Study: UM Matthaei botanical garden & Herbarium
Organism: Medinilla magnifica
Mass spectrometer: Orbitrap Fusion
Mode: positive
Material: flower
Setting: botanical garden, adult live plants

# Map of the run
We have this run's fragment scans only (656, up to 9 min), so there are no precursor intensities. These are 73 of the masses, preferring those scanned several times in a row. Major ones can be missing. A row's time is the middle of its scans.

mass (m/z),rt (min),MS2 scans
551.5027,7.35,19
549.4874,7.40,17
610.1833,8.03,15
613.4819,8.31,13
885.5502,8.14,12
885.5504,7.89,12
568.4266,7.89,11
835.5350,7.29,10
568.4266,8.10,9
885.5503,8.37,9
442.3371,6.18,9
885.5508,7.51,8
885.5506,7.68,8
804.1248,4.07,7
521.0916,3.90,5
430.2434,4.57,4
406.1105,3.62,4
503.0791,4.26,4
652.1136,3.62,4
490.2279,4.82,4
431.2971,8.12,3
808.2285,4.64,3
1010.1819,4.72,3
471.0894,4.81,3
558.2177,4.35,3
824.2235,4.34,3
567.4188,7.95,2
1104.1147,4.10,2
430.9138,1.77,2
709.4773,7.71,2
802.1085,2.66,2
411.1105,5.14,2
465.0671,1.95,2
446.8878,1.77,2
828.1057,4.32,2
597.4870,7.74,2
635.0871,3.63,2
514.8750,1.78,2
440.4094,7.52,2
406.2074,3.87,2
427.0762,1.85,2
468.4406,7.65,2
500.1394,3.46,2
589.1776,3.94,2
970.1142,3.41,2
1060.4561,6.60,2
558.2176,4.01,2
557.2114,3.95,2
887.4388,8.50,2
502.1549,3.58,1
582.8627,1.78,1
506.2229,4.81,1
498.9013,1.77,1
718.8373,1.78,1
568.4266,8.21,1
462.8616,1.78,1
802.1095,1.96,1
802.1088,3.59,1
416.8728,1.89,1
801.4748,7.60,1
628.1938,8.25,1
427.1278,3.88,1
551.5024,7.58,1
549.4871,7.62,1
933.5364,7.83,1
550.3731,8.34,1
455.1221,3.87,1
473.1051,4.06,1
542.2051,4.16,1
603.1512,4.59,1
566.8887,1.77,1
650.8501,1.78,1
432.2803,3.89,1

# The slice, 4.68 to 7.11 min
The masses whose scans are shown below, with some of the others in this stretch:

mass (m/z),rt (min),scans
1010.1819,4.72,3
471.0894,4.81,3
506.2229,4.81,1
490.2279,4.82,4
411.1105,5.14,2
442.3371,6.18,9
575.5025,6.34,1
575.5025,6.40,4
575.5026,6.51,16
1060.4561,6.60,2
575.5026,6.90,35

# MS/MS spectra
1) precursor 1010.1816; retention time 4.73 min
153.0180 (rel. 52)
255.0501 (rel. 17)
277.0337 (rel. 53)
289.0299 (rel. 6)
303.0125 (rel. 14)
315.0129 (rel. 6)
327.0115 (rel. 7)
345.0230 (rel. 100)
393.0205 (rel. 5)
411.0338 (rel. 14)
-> Best ion formula, uncertain: C45H40NO26+. This ion alone may not settle the call. Estimated probability 0.52.
Peak assignments:
  153.0180 C7H5O4+
  255.0501 C11H11O7+
  277.0337 C13H9O7+
  345.0230 C16H9O9+
  411.0338 C20H11O10+

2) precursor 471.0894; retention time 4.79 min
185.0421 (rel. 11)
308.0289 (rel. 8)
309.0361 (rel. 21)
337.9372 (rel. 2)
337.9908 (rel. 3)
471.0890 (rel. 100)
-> Likely Kaempferol-3-O-glucoside, O=c1c(OC2OC(CO)C(O)C(O)C2O)c(-c2ccc(O)cc2)oc2cc(O)cc(O)c12 or a close isomer (C21H20O11, [M+Na]+). Estimated probability 0.81. Class: Flavonoids.
Peak assignments:
  185.0421 C6H10NaO5+
  308.0289 C15H9NaO6+•
  309.0361 C15H10NaO6+
  471.0890 precursor

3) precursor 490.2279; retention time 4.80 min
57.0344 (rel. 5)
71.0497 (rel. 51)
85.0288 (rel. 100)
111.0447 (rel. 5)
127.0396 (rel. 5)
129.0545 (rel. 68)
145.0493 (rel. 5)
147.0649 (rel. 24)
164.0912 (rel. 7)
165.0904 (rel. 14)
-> Tentatively Eugenol rutinoside, C=CCc1ccc(OC2OC(COC3OC(C)C(O)C(O)C3O)C(O)C(O)C2O)c(OC)c1 or a related isomer (C22H32O11, [M+NH4]+). Estimated probability 0.52.
Peak assignments:
  57.0344 C3H5O+
  71.0497 C4H7O+
  85.0288 C4H5O2+
  111.0447 C6H7O2+
  127.0396 C6H7O3+
  129.0545 C6H9O3+
  145.0493 C6H9O4+
  147.0649 C6H11O4+
  164.0912 C6H14NO4+
  165.0904 C10H13O2+
Possible structures for C22H32O11 [M+NH4]+ (probability):
  Eugenol rutinoside, C=CCc1ccc(OC2OC(COC3OC(C)C(O)C(O)C3O)C(O)C(O)C2O)c(OC)c1, p=35%
  not listed, p=65%

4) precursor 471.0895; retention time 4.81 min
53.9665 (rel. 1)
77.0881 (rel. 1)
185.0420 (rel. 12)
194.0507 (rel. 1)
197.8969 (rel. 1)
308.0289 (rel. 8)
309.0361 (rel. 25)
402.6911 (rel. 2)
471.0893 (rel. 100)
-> Likely Kaempferol-3-O-glucoside, O=c1c(OC2OC(CO)C(O)C(O)C2O)c(-c2ccc(O)cc2)oc2cc(O)cc(O)c12 or a close isomer (C21H20O11, [M+Na]+). Estimated probability 0.81. Class: Flavonoids.
Peak assignments:
  185.0420 C6H10NaO5+
  308.0289 C15H9NaO6+•
  309.0361 C15H10NaO6+
  471.0893 precursor

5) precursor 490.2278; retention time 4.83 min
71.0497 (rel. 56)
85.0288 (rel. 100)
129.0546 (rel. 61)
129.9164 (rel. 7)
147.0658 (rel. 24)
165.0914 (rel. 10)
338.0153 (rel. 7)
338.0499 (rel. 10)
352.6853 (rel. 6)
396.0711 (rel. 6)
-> Tentatively Eugenol rutinoside, C=CCc1ccc(OC2OC(COC3OC(C)C(O)C(O)C3O)C(O)C(O)C2O)c(OC)c1 or a related isomer (C22H32O11, [M+NH4]+). Estimated probability 0.52.
Peak assignments:
  71.0497 C4H7O+
  85.0288 C4H5O2+
  129.0546 C6H9O3+
  147.0658 C6H11O4+
  165.0914 C10H13O2+
Possible structures for C22H32O11 [M+NH4]+ (probability):
  Eugenol rutinoside, C=CCc1ccc(OC2OC(COC3OC(C)C(O)C(O)C3O)C(O)C(O)C2O)c(OC)c1, p=35%
  not listed, p=65%

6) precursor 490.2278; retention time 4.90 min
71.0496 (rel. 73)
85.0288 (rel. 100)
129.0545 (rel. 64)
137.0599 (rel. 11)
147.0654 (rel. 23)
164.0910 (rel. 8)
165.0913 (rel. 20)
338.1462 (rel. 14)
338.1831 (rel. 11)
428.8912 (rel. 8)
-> Tentatively Eugenol rutinoside, C=CCc1ccc(OC2OC(COC3OC(C)C(O)C(O)C3O)C(O)C(O)C2O)c(OC)c1 or a related isomer (C22H32O11, [M+NH4]+). Estimated probability 0.52.
Peak assignments:
  71.0496 C4H7O+
  85.0288 C4H5O2+
  129.0545 C6H9O3+
  137.0599 C8H9O2+
  147.0654 C6H11O4+
  164.0910 C6H14NO4+
  165.0913 C10H13O2+
  338.1462 C13H24NO9+
  338.1831 C14H28NO8+
Possible structures for C22H32O11 [M+NH4]+ (probability):
  Eugenol rutinoside, C=CCc1ccc(OC2OC(COC3OC(C)C(O)C(O)C3O)C(O)C(O)C2O)c(OC)c1, p=35%
  not listed, p=65%

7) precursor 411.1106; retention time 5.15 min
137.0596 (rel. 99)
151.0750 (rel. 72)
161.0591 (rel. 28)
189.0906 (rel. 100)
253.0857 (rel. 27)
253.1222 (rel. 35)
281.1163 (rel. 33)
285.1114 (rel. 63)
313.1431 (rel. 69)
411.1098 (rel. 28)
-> Ion C19H23O8S+, likely [M+H]+ of C19H22O8S; structure open. Estimated probability 0.81.
Peak assignments:
  137.0596 C8H9O2+
  151.0750 C9H11O2+
  161.0591 C10H9O2+
  189.0906 C12H13O2+
  253.0857 C16H13O3+
  253.1222 C17H17O2+
  281.1163 C18H17O3+
  285.1114 C17H17O4+
  313.1431 C19H21O4+
  411.1098 precursor

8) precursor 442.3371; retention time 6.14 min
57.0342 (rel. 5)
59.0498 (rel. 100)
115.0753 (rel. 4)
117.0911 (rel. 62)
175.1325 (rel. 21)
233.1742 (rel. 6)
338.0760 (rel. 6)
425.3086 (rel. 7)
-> Likely PPG (7), CC(O)COC(C)COC(C)COC(C)COC(C)COC(C)COC(C)CO (C21H44O8, [M+NH4]+). Estimated probability 0.86. Class: Organooxygen compounds.
Peak assignments:
  57.0342 C3H5O+
  59.0498 C3H7O+
  115.0753 C6H11O2+
  117.0911 C6H13O2+
  175.1325 C9H19O3+
  233.1742 C12H25O4+
Possible structures for C21H44O8 [M+NH4]+ (probability):
  PPG (7), CC(O)COC(C)COC(C)COC(C)COC(C)COC(C)COC(C)CO, p=86%
  CC(O)COCC(C)OCC(C)OCC(C)OCC(C)OCC(C)OCC(C)O, p=3%
  not listed, p=11%

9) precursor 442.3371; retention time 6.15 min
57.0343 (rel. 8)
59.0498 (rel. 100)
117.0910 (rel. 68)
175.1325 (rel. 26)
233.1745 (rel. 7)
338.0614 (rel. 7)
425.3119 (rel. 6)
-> Likely PPG (7), CC(O)COC(C)COC(C)COC(C)COC(C)COC(C)COC(C)CO (C21H44O8, [M+NH4]+). Estimated probability 0.86. Class: Organooxygen compounds.
Peak assignments:
  57.0343 C3H5O+
  59.0498 C3H7O+
  117.0910 C6H13O2+
  175.1325 C9H19O3+
  233.1745 C12H25O4+
  425.3119 C21H45O8+
Possible structures for C21H44O8 [M+NH4]+ (probability):
  PPG (7), CC(O)COC(C)COC(C)COC(C)COC(C)COC(C)COC(C)CO, p=86%
  CC(O)COCC(C)OCC(C)OCC(C)OCC(C)OCC(C)OCC(C)O, p=3%
  not listed, p=11%

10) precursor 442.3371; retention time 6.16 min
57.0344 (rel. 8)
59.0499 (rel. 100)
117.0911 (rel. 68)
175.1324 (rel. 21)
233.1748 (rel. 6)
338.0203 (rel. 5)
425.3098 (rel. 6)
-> Likely PPG (7), CC(O)COC(C)COC(C)COC(C)COC(C)COC(C)COC(C)CO (C21H44O8, [M+NH4]+). Estimated probability 0.86. Class: Organooxygen compounds.
Peak assignments:
  57.0344 C3H5O+
  59.0499 C3H7O+
  117.0911 C6H13O2+
  175.1324 C9H19O3+
  233.1748 C12H25O4+
  425.3098 C21H45O8+
Possible structures for C21H44O8 [M+NH4]+ (probability):
  PPG (7), CC(O)COC(C)COC(C)COC(C)COC(C)COC(C)COC(C)CO, p=86%
  CC(O)COCC(C)OCC(C)OCC(C)OCC(C)OCC(C)OCC(C)O, p=3%
  not listed, p=11%

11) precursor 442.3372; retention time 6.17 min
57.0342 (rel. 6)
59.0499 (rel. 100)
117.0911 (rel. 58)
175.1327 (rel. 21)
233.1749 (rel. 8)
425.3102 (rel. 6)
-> Likely PPG (7), CC(O)COC(C)COC(C)COC(C)COC(C)COC(C)COC(C)CO (C21H44O8, [M+NH4]+). Estimated probability 0.86. Class: Organooxygen compounds.
Peak assignments:
  57.0342 C3H5O+
  59.0499 C3H7O+
  117.0911 C6H13O2+
  175.1327 C9H19O3+
  233.1749 C12H25O4+
  425.3102 C21H45O8+
Possible structures for C21H44O8 [M+NH4]+ (probability):
  PPG (7), CC(O)COC(C)COC(C)COC(C)COC(C)COC(C)COC(C)CO, p=86%
  CC(O)COCC(C)OCC(C)OCC(C)OCC(C)OCC(C)OCC(C)O, p=3%
  not listed, p=11%

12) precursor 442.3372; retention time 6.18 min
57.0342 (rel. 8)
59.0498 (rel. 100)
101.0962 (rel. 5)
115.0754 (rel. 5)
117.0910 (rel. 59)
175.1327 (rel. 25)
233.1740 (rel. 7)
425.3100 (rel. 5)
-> Likely PPG (7), CC(O)COC(C)COC(C)COC(C)COC(C)COC(C)COC(C)CO (C21H44O8, [M+NH4]+). Estimated probability 0.86. Class: Organooxygen compounds.
Peak assignments:
  57.0342 C3H5O+
  59.0498 C3H7O+
  101.0962 C6H13O+
  115.0754 C6H11O2+
  117.0910 C6H13O2+
  175.1327 C9H19O3+
  233.1740 C12H25O4+
  425.3100 C21H45O8+
Possible structures for C21H44O8 [M+NH4]+ (probability):
  PPG (7), CC(O)COC(C)COC(C)COC(C)COC(C)COC(C)COC(C)CO, p=86%
  CC(O)COCC(C)OCC(C)OCC(C)OCC(C)OCC(C)OCC(C)O, p=3%
  not listed, p=11%

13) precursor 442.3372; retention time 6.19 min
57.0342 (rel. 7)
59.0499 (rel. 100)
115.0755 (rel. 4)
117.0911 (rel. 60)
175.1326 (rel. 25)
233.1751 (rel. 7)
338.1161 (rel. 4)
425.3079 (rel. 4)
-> Likely PPG (7), CC(O)COC(C)COC(C)COC(C)COC(C)COC(C)COC(C)CO (C21H44O8, [M+NH4]+). Estimated probability 0.86. Class: Organooxygen compounds.
Peak assignments:
  57.0342 C3H5O+
  59.0499 C3H7O+
  115.0755 C6H11O2+
  117.0911 C6H13O2+
  175.1326 C9H19O3+
  233.1751 C12H25O4+
Possible structures for C21H44O8 [M+NH4]+ (probability):
  PPG (7), CC(O)COC(C)COC(C)COC(C)COC(C)COC(C)COC(C)CO, p=86%
  CC(O)COCC(C)OCC(C)OCC(C)OCC(C)OCC(C)OCC(C)O, p=3%
  not listed, p=11%

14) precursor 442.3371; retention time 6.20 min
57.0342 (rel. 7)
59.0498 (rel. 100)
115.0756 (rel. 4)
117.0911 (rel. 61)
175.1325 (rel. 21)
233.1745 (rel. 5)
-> Likely PPG (7), CC(O)COC(C)COC(C)COC(C)COC(C)COC(C)COC(C)CO (C21H44O8, [M+NH4]+). Estimated probability 0.86. Class: Organooxygen compounds.
Peak assignments:
  57.0342 C3H5O+
  59.0498 C3H7O+
  115.0756 C6H11O2+
  117.0911 C6H13O2+
  175.1325 C9H19O3+
  233.1745 C12H25O4+
Possible structures for C21H44O8 [M+NH4]+ (probability):
  PPG (7), CC(O)COC(C)COC(C)COC(C)COC(C)COC(C)COC(C)CO, p=86%
  CC(O)COCC(C)OCC(C)OCC(C)OCC(C)OCC(C)OCC(C)O, p=3%
  not listed, p=11%

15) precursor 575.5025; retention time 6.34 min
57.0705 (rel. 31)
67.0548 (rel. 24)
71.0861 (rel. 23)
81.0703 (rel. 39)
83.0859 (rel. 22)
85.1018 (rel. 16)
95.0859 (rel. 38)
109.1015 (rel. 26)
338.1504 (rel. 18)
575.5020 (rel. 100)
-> Ion C37H67O4+, likely [M+H-H2O]+ of C37H68O5; structure open. Estimated probability 0.91. Class: Glycerolipids.
Peak assignments:
  57.0705 C4H9+
  67.0548 C5H7+
  71.0861 C5H11+
  81.0703 C6H9+
  83.0859 C6H11+
  85.1018 C6H13+
  95.0859 C7H11+
  109.1015 C8H13+
  575.5020 precursor

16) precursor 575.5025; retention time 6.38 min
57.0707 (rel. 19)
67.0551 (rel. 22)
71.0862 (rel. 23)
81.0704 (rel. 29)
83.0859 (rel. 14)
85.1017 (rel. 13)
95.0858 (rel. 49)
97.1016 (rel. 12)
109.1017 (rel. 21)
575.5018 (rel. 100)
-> Ion C37H67O4+, likely [M+H-H2O]+ of C37H68O5; structure open. Estimated probability 0.92. Class: Glycerolipids.
Peak assignments:
  57.0707 C4H9+
  67.0551 C5H7+
  71.0862 C5H11+
  81.0704 C6H9+
  83.0859 C6H11+
  85.1017 C6H13+
  95.0858 C7H11+
  97.1016 C7H13+
  109.1017 C8H13+
  575.5018 precursor

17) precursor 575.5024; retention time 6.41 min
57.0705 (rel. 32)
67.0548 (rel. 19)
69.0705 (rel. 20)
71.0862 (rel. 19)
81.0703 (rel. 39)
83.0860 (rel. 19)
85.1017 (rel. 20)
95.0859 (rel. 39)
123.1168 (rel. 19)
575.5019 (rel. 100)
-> Ion C37H67O4+, likely [M+H-H2O]+ of C37H68O5; structure open. Estimated probability 0.91. Class: Glycerolipids.
Peak assignments:
  57.0705 C4H9+
  67.0548 C5H7+
  69.0705 C5H9+
  71.0862 C5H11+
  81.0703 C6H9+
  83.0860 C6H11+
  85.1017 C6H13+
  95.0859 C7H11+
  123.1168 C9H15+
  575.5019 precursor

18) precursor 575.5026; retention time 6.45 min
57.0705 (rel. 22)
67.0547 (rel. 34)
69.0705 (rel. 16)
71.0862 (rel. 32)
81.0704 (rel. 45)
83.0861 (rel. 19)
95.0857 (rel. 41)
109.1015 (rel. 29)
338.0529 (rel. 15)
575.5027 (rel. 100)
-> Ion C37H67O4+, likely [M+H-H2O]+ of C37H68O5; structure open. Estimated probability 0.92. Class: Glycerolipids.
Peak assignments:
  57.0705 C4H9+
  67.0547 C5H7+
  69.0705 C5H9+
  71.0862 C5H11+
  81.0704 C6H9+
  83.0861 C6H11+
  95.0857 C7H11+
  109.1015 C8H13+
  575.5027 precursor

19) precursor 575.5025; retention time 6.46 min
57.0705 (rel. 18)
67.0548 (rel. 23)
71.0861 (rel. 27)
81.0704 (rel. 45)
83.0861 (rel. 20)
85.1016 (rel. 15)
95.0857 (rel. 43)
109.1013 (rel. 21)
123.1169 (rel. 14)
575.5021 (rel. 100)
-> Ion C37H67O4+, likely [M+H-H2O]+ of C37H68O5; structure open. Estimated probability 0.90. Class: Glycerolipids.
Peak assignments:
  57.0705 C4H9+
  67.0548 C5H7+
  71.0861 C5H11+
  81.0704 C6H9+
  83.0861 C6H11+
  85.1016 C6H13+
  95.0857 C7H11+
  109.1013 C8H13+
  123.1169 C9H15+
  575.5021 precursor

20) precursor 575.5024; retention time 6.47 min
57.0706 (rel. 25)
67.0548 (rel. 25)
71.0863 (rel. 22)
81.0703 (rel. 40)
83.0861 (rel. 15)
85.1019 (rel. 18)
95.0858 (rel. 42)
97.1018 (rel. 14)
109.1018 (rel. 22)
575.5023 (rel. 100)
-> Ion C37H67O4+, likely [M+H-H2O]+ of C37H68O5; structure open. Estimated probability 0.92. Class: Glycerolipids.
Peak assignments:
  57.0706 C4H9+
  67.0548 C5H7+
  71.0863 C5H11+
  81.0703 C6H9+
  83.0861 C6H11+
  85.1019 C6H13+
  95.0858 C7H11+
  97.1018 C7H13+
  109.1018 C8H13+
  575.5023 precursor

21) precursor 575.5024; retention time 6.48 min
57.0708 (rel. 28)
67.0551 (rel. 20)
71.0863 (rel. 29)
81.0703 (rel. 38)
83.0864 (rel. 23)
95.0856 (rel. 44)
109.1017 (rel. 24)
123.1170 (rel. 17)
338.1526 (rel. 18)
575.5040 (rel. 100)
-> Ion C37H67O4+, likely [M+H-H2O]+ of C37H68O5; structure open. Estimated probability 0.91. Class: Glycerolipids.
Peak assignments:
  57.0708 C4H9+
  67.0551 C5H7+
  71.0863 C5H11+
  81.0703 C6H9+
  83.0864 C6H11+
  95.0856 C7H11+
  109.1017 C8H13+
  123.1170 C9H15+
  575.5040 precursor

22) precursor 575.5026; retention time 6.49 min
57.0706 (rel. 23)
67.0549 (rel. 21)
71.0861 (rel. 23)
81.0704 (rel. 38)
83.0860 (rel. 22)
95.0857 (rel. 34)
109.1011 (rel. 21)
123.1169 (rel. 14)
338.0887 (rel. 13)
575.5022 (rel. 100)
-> Ion C37H67O4+, likely [M+H-H2O]+ of C37H68O5; structure open. Estimated probability 0.91. Class: Glycerolipids.
Peak assignments:
  57.0706 C4H9+
  67.0549 C5H7+
  71.0861 C5H11+
  81.0704 C6H9+
  83.0860 C6H11+
  95.0857 C7H11+
  109.1011 C8H13+
  123.1169 C9H15+
  575.5022 precursor

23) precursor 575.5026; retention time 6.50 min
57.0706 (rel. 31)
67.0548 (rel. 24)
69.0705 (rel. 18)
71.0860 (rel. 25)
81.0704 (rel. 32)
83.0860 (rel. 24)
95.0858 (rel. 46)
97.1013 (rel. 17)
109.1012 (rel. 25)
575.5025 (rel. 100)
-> Ion C37H67O4+, likely [M+H-H2O]+ of C37H68O5; structure open. Estimated probability 0.91. Class: Glycerolipids.
Peak assignments:
  57.0706 C4H9+
  67.0548 C5H7+
  69.0705 C5H9+
  71.0860 C5H11+
  81.0704 C6H9+
  83.0860 C6H11+
  95.0858 C7H11+
  97.1013 C7H13+
  109.1012 C8H13+
  575.5025 precursor

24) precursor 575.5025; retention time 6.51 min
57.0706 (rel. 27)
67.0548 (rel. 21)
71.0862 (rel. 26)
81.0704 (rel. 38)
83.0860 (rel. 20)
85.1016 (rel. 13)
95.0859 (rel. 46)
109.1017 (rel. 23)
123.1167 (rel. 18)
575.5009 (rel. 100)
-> Ion C37H67O4+, likely [M+H-H2O]+ of C37H68O5; structure open. Estimated probability 0.92. Class: Glycerolipids.
Peak assignments:
  57.0706 C4H9+
  67.0548 C5H7+
  71.0862 C5H11+
  81.0704 C6H9+
  83.0860 C6H11+
  85.1016 C6H13+
  95.0859 C7H11+
  109.1017 C8H13+
  123.1167 C9H15+
  575.5009 precursor

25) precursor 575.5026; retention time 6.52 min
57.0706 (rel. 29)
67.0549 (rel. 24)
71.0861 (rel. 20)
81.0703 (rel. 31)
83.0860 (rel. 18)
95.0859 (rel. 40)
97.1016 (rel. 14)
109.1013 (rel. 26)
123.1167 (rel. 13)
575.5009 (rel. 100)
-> Ion C37H67O4+, likely [M+H-H2O]+ of C37H68O5; structure open. Estimated probability 0.91. Class: Glycerolipids.
Peak assignments:
  57.0706 C4H9+
  67.0549 C5H7+
  71.0861 C5H11+
  81.0703 C6H9+
  83.0860 C6H11+
  95.0859 C7H11+
  97.1016 C7H13+
  109.1013 C8H13+
  123.1167 C9H15+
  575.5009 precursor

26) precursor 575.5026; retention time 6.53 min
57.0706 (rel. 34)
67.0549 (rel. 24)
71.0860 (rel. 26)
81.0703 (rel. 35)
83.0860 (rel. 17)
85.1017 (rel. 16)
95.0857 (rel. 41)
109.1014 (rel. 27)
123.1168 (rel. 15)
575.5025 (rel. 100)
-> Ion C37H67O4+, likely [M+H-H2O]+ of C37H68O5; structure open. Estimated probability 0.92. Class: Glycerolipids.
Peak assignments:
  57.0706 C4H9+
  67.0549 C5H7+
  71.0860 C5H11+
  81.0703 C6H9+
  83.0860 C6H11+
  85.1017 C6H13+
  95.0857 C7H11+
  109.1014 C8H13+
  123.1168 C9H15+
  575.5025 precursor

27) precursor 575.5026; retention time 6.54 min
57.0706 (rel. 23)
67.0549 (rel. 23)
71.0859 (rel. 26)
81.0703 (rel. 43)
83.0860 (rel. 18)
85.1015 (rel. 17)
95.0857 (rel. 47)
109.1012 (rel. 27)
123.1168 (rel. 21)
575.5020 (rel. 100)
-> Ion C37H67O4+, likely [M+H-H2O]+ of C37H68O5; structure open. Estimated probability 0.92. Class: Glycerolipids.
Peak assignments:
  57.0706 C4H9+
  67.0549 C5H7+
  71.0859 C5H11+
  81.0703 C6H9+
  83.0860 C6H11+
  85.1015 C6H13+
  95.0857 C7H11+
  109.1012 C8H13+
  123.1168 C9H15+
  575.5020 precursor

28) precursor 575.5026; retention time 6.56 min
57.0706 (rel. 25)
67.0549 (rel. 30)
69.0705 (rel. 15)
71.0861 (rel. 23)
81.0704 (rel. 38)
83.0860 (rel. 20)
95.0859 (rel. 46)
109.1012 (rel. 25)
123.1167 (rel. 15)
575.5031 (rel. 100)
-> Ion C37H67O4+, likely [M+H-H2O]+ of C37H68O5; structure open. Estimated probability 0.93. Class: Glycerolipids.
Peak assignments:
  57.0706 C4H9+
  67.0549 C5H7+
  69.0705 C5H9+
  71.0861 C5H11+
  81.0704 C6H9+
  83.0860 C6H11+
  95.0859 C7H11+
  109.1012 C8H13+
  123.1167 C9H15+
  575.5031 precursor

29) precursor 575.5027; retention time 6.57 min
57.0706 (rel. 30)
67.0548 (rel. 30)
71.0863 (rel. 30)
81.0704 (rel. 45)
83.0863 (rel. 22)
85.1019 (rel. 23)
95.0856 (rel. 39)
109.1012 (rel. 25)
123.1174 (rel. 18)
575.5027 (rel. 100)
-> Ion C37H67O4+, likely [M+H-H2O]+ of C37H68O5; structure open. Estimated probability 0.91. Class: Glycerolipids.
Peak assignments:
  57.0706 C4H9+
  67.0548 C5H7+
  71.0863 C5H11+
  81.0704 C6H9+
  83.0863 C6H11+
  85.1019 C6H13+
  95.0856 C7H11+
  109.1012 C8H13+
  123.1174 C9H15+
  575.5027 precursor

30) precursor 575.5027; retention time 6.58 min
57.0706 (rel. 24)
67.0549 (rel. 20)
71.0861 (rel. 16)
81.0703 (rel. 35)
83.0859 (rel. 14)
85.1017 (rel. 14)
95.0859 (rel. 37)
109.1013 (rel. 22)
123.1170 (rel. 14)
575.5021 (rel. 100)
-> Ion C37H67O4+, likely [M+H-H2O]+ of C37H68O5; structure open. Estimated probability 0.92. Class: Glycerolipids.
Peak assignments:
  57.0706 C4H9+
  67.0549 C5H7+
  71.0861 C5H11+
  81.0703 C6H9+
  83.0859 C6H11+
  85.1017 C6H13+
  95.0859 C7H11+
  109.1013 C8H13+
  123.1170 C9H15+
  575.5021 precursor

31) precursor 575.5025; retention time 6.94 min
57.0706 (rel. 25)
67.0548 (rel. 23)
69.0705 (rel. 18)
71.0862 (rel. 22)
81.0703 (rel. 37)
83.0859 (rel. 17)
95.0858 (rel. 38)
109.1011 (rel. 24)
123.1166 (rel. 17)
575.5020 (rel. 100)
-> Ion C37H67O4+, likely [M+H-H2O]+ of C37H68O5; structure open. Estimated probability 0.94. Class: Glycerolipids.
Peak assignments:
  57.0706 C4H9+
  67.0548 C5H7+
  69.0705 C5H9+
  71.0862 C5H11+
  81.0703 C6H9+
  83.0859 C6H11+
  95.0858 C7H11+
  109.1011 C8H13+
  123.1166 C9H15+
  575.5020 precursor

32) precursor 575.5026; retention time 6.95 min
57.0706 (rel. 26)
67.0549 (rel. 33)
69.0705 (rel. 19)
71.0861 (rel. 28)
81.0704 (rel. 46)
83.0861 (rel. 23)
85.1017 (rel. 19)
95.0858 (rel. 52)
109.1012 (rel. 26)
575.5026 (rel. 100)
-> Ion C37H67O4+, likely [M+H-H2O]+ of C37H68O5; structure open. Estimated probability 0.93. Class: Glycerolipids.
Peak assignments:
  57.0706 C4H9+
  67.0549 C5H7+
  69.0705 C5H9+
  71.0861 C5H11+
  81.0704 C6H9+
  83.0861 C6H11+
  85.1017 C6H13+
  95.0858 C7H11+
  109.1012 C8H13+
  575.5026 precursor

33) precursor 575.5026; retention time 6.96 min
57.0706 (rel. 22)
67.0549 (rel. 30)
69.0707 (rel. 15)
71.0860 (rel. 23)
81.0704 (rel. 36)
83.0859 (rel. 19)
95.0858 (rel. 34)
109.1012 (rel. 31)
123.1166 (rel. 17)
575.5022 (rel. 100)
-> Ion C37H67O4+, likely [M+H-H2O]+ of C37H68O5; structure open. Estimated probability 0.93. Class: Glycerolipids.
Peak assignments:
  57.0706 C4H9+
  67.0549 C5H7+
  69.0707 C5H9+
  71.0860 C5H11+
  81.0704 C6H9+
  83.0859 C6H11+
  95.0858 C7H11+
  109.1012 C8H13+
  123.1166 C9H15+
  575.5022 precursor

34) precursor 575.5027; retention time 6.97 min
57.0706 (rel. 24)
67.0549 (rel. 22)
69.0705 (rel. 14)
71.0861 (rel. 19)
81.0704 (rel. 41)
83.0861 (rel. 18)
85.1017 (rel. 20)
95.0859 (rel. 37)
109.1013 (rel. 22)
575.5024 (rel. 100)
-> Ion C37H67O4+, likely [M+H-H2O]+ of C37H68O5; structure open. Estimated probability 0.94. Class: Glycerolipids.
Peak assignments:
  57.0706 C4H9+
  67.0549 C5H7+
  69.0705 C5H9+
  71.0861 C5H11+
  81.0704 C6H9+
  83.0861 C6H11+
  85.1017 C6H13+
  95.0859 C7H11+
  109.1013 C8H13+
  575.5024 precursor

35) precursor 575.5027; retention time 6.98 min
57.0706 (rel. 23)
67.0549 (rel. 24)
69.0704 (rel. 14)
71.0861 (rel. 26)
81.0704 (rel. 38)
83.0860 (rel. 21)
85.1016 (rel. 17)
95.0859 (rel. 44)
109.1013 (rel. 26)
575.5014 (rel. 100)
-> Ion C37H67O4+, likely [M+H-H2O]+ of C37H68O5; structure open. Estimated probability 0.94. Class: Glycerolipids.
Peak assignments:
  57.0706 C4H9+
  67.0549 C5H7+
  69.0704 C5H9+
  71.0861 C5H11+
  81.0704 C6H9+
  83.0860 C6H11+
  85.1016 C6H13+
  95.0859 C7H11+
  109.1013 C8H13+
  575.5014 precursor

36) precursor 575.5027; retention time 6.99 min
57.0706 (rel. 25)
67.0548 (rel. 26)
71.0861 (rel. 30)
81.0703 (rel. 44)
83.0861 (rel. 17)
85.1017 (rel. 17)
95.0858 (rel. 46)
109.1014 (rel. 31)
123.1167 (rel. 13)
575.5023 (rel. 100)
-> Ion C37H67O4+, likely [M+H-H2O]+ of C37H68O5; structure open. Estimated probability 0.93. Class: Glycerolipids.
Peak assignments:
  57.0706 C4H9+
  67.0548 C5H7+
  71.0861 C5H11+
  81.0703 C6H9+
  83.0861 C6H11+
  85.1017 C6H13+
  95.0858 C7H11+
  109.1014 C8H13+
  123.1167 C9H15+
  575.5023 precursor

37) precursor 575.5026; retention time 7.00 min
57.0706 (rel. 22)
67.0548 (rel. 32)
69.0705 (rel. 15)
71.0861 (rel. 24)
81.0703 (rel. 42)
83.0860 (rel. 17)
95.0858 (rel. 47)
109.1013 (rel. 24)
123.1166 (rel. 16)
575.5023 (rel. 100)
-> Ion C37H67O4+, likely [M+H-H2O]+ of C37H68O5; structure open. Estimated probability 0.94. Class: Glycerolipids.
Peak assignments:
  57.0706 C4H9+
  67.0548 C5H7+
  69.0705 C5H9+
  71.0861 C5H11+
  81.0703 C6H9+
  83.0860 C6H11+
  95.0858 C7H11+
  109.1013 C8H13+
  123.1166 C9H15+
  575.5023 precursor

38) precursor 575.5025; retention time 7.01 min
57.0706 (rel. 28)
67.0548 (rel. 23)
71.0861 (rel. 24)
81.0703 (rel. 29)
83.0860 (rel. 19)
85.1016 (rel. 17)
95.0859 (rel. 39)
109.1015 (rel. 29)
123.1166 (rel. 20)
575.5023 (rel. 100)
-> Ion C37H67O4+, likely [M+H-H2O]+ of C37H68O5; structure open. Estimated probability 0.94. Class: Glycerolipids.
Peak assignments:
  57.0706 C4H9+
  67.0548 C5H7+
  71.0861 C5H11+
  81.0703 C6H9+
  83.0860 C6H11+
  85.1016 C6H13+
  95.0859 C7H11+
  109.1015 C8H13+
  123.1166 C9H15+
  575.5023 precursor

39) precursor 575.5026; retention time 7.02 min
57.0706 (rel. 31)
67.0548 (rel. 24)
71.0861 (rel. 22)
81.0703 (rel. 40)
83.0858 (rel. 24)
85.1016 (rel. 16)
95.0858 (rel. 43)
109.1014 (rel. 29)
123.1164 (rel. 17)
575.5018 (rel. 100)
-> Ion C37H67O4+, likely [M+H-H2O]+ of C37H68O5; structure open. Estimated probability 0.93. Class: Glycerolipids.
Peak assignments:
  57.0706 C4H9+
  67.0548 C5H7+
  71.0861 C5H11+
  81.0703 C6H9+
  83.0858 C6H11+
  85.1016 C6H13+
  95.0858 C7H11+
  109.1014 C8H13+
  123.1164 C9H15+
  575.5018 precursor

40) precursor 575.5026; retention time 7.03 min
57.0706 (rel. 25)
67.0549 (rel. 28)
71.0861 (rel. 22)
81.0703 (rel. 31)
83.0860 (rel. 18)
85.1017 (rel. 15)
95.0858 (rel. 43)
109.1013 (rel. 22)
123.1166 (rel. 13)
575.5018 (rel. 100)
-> Ion C37H67O4+, likely [M+H-H2O]+ of C37H68O5; structure open. Estimated probability 0.94. Class: Glycerolipids.
Peak assignments:
  57.0706 C4H9+
  67.0549 C5H7+
  71.0861 C5H11+
  81.0703 C6H9+
  83.0860 C6H11+
  85.1017 C6H13+
  95.0858 C7H11+
  109.1013 C8H13+
  123.1166 C9H15+
  575.5018 precursor

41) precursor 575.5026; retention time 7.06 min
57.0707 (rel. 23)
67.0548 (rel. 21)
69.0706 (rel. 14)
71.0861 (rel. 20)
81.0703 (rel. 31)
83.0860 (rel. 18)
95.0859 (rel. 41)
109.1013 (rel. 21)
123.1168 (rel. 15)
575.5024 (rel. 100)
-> Ion C37H67O4+, likely [M+H-H2O]+ of C37H68O5; structure open. Estimated probability 0.93. Class: Glycerolipids.
Peak assignments:
  57.0707 C4H9+
  67.0548 C5H7+
  69.0706 C5H9+
  71.0861 C5H11+
  81.0703 C6H9+
  83.0860 C6H11+
  95.0859 C7H11+
  109.1013 C8H13+
  123.1168 C9H15+
  575.5024 precursor

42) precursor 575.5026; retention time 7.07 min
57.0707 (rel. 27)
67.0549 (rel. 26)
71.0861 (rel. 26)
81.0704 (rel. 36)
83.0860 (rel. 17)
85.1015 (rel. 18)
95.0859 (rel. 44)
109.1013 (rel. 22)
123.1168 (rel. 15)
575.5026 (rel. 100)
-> Ion C37H67O4+, likely [M+H-H2O]+ of C37H68O5; structure open. Estimated probability 0.94. Class: Glycerolipids.
Peak assignments:
  57.0707 C4H9+
  67.0549 C5H7+
  71.0861 C5H11+
  81.0704 C6H9+
  83.0860 C6H11+
  85.1015 C6H13+
  95.0859 C7H11+
  109.1013 C8H13+
  123.1168 C9H15+
  575.5026 precursor

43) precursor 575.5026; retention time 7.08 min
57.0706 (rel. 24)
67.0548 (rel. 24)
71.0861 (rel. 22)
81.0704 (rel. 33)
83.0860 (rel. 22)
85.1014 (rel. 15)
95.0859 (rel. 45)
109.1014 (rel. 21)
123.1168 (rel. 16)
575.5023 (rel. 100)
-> Ion C37H67O4+, likely [M+H-H2O]+ of C37H68O5; structure open. Estimated probability 0.93. Class: Glycerolipids.
Peak assignments:
  57.0706 C4H9+
  67.0548 C5H7+
  71.0861 C5H11+
  81.0704 C6H9+
  83.0860 C6H11+
  85.1014 C6H13+
  95.0859 C7H11+
  109.1014 C8H13+
  123.1168 C9H15+
  575.5023 precursor

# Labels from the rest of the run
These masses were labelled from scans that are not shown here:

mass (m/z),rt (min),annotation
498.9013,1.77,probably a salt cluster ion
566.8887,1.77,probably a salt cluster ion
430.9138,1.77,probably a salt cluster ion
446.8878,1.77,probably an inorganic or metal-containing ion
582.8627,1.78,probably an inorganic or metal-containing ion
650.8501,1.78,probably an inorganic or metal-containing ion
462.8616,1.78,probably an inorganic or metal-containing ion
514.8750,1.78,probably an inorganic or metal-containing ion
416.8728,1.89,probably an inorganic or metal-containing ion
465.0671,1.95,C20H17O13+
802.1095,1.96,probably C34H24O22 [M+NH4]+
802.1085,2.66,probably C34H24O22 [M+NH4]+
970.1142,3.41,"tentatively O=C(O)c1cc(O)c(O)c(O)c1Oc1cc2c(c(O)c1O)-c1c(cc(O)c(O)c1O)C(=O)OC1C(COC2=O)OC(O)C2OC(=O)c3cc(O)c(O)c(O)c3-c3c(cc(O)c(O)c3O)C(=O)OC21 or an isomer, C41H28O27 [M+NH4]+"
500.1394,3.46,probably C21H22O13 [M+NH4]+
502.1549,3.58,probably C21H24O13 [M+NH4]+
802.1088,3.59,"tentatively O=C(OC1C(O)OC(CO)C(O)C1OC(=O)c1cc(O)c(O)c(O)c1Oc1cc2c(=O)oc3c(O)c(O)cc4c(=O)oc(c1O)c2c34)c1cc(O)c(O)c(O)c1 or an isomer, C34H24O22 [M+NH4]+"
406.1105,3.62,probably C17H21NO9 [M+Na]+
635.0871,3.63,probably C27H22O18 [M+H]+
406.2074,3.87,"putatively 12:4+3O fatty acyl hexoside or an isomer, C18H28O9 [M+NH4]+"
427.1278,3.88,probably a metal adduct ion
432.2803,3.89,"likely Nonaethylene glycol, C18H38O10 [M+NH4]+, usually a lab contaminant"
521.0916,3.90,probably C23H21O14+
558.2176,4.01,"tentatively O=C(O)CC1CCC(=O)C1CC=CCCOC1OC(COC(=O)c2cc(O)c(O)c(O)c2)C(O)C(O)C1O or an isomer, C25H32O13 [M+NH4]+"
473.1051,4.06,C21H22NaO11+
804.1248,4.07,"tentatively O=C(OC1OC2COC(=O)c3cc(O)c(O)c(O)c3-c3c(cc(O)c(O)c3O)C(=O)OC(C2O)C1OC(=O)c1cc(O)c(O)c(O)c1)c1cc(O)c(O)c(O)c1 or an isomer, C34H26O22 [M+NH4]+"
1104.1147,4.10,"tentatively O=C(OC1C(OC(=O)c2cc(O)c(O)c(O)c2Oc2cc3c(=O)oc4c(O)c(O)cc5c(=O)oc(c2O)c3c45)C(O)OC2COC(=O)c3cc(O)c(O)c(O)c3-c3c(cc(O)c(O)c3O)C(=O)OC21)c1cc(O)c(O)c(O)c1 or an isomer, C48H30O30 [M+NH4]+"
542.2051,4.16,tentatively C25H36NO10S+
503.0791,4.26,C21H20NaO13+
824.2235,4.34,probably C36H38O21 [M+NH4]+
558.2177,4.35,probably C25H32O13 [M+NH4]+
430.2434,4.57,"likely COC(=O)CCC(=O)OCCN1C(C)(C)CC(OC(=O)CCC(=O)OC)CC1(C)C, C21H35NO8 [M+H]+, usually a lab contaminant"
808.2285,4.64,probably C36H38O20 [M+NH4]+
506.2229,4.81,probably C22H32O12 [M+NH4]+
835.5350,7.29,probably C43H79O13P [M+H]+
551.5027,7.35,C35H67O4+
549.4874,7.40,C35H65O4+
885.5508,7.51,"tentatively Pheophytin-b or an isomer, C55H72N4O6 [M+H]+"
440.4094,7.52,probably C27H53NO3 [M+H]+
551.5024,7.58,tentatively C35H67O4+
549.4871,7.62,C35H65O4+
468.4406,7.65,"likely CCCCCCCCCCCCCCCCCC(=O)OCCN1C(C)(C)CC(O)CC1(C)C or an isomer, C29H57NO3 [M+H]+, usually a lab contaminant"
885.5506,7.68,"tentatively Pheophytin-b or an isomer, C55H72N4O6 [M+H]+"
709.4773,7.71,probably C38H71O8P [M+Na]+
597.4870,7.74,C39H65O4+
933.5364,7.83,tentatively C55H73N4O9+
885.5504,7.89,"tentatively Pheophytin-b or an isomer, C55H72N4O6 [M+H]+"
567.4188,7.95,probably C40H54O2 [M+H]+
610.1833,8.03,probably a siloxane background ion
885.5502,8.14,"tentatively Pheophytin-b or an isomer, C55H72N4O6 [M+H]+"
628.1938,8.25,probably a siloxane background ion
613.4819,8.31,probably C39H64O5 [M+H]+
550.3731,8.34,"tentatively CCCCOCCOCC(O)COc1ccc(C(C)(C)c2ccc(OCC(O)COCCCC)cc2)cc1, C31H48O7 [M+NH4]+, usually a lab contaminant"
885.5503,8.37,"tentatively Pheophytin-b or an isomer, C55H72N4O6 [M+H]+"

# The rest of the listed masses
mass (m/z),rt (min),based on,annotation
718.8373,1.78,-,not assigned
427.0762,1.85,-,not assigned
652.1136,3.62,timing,probably [M+NH4]+ of the molecule that gives 635.0871 (C27H22O18)
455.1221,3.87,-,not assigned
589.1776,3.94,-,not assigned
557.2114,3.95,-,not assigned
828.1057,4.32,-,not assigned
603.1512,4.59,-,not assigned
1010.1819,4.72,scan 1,tentatively C45H40NO26+
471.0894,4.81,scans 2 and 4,"likely Kaempferol-3-O-glucoside or an isomer, C21H20O11 [M+Na]+"
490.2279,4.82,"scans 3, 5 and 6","tentatively Eugenol rutinoside or an isomer, C22H32O11 [M+NH4]+"
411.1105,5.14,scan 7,probably C19H22O8S [M+H]+
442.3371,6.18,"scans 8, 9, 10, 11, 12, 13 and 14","likely PPG (7), C21H44O8 [M+NH4]+, usually a lab contaminant"
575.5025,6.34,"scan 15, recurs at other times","probably C37H68O5 [M+H-H2O]+ (perhaps background, or a peak's tail)"
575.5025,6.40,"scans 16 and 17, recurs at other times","probably C37H68O5 [M+H-H2O]+ (perhaps background, or a peak's tail)"
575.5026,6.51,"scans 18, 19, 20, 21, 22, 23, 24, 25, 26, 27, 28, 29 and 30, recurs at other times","probably C37H68O5 [M+H-H2O]+ (perhaps background, or a peak's tail)"
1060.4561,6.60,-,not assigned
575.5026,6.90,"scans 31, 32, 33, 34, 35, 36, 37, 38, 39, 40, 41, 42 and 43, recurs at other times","probably C37H68O5 [M+H-H2O]+ (perhaps background, or a peak's tail)"
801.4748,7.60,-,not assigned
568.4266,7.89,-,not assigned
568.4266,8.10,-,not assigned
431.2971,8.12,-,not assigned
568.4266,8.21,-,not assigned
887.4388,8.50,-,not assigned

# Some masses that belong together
- At 3.63 min, 2 masses probably come from one molecule, C27H22O18: 635.0871 [M+H]+ and 652.1136 [M+NH4]+.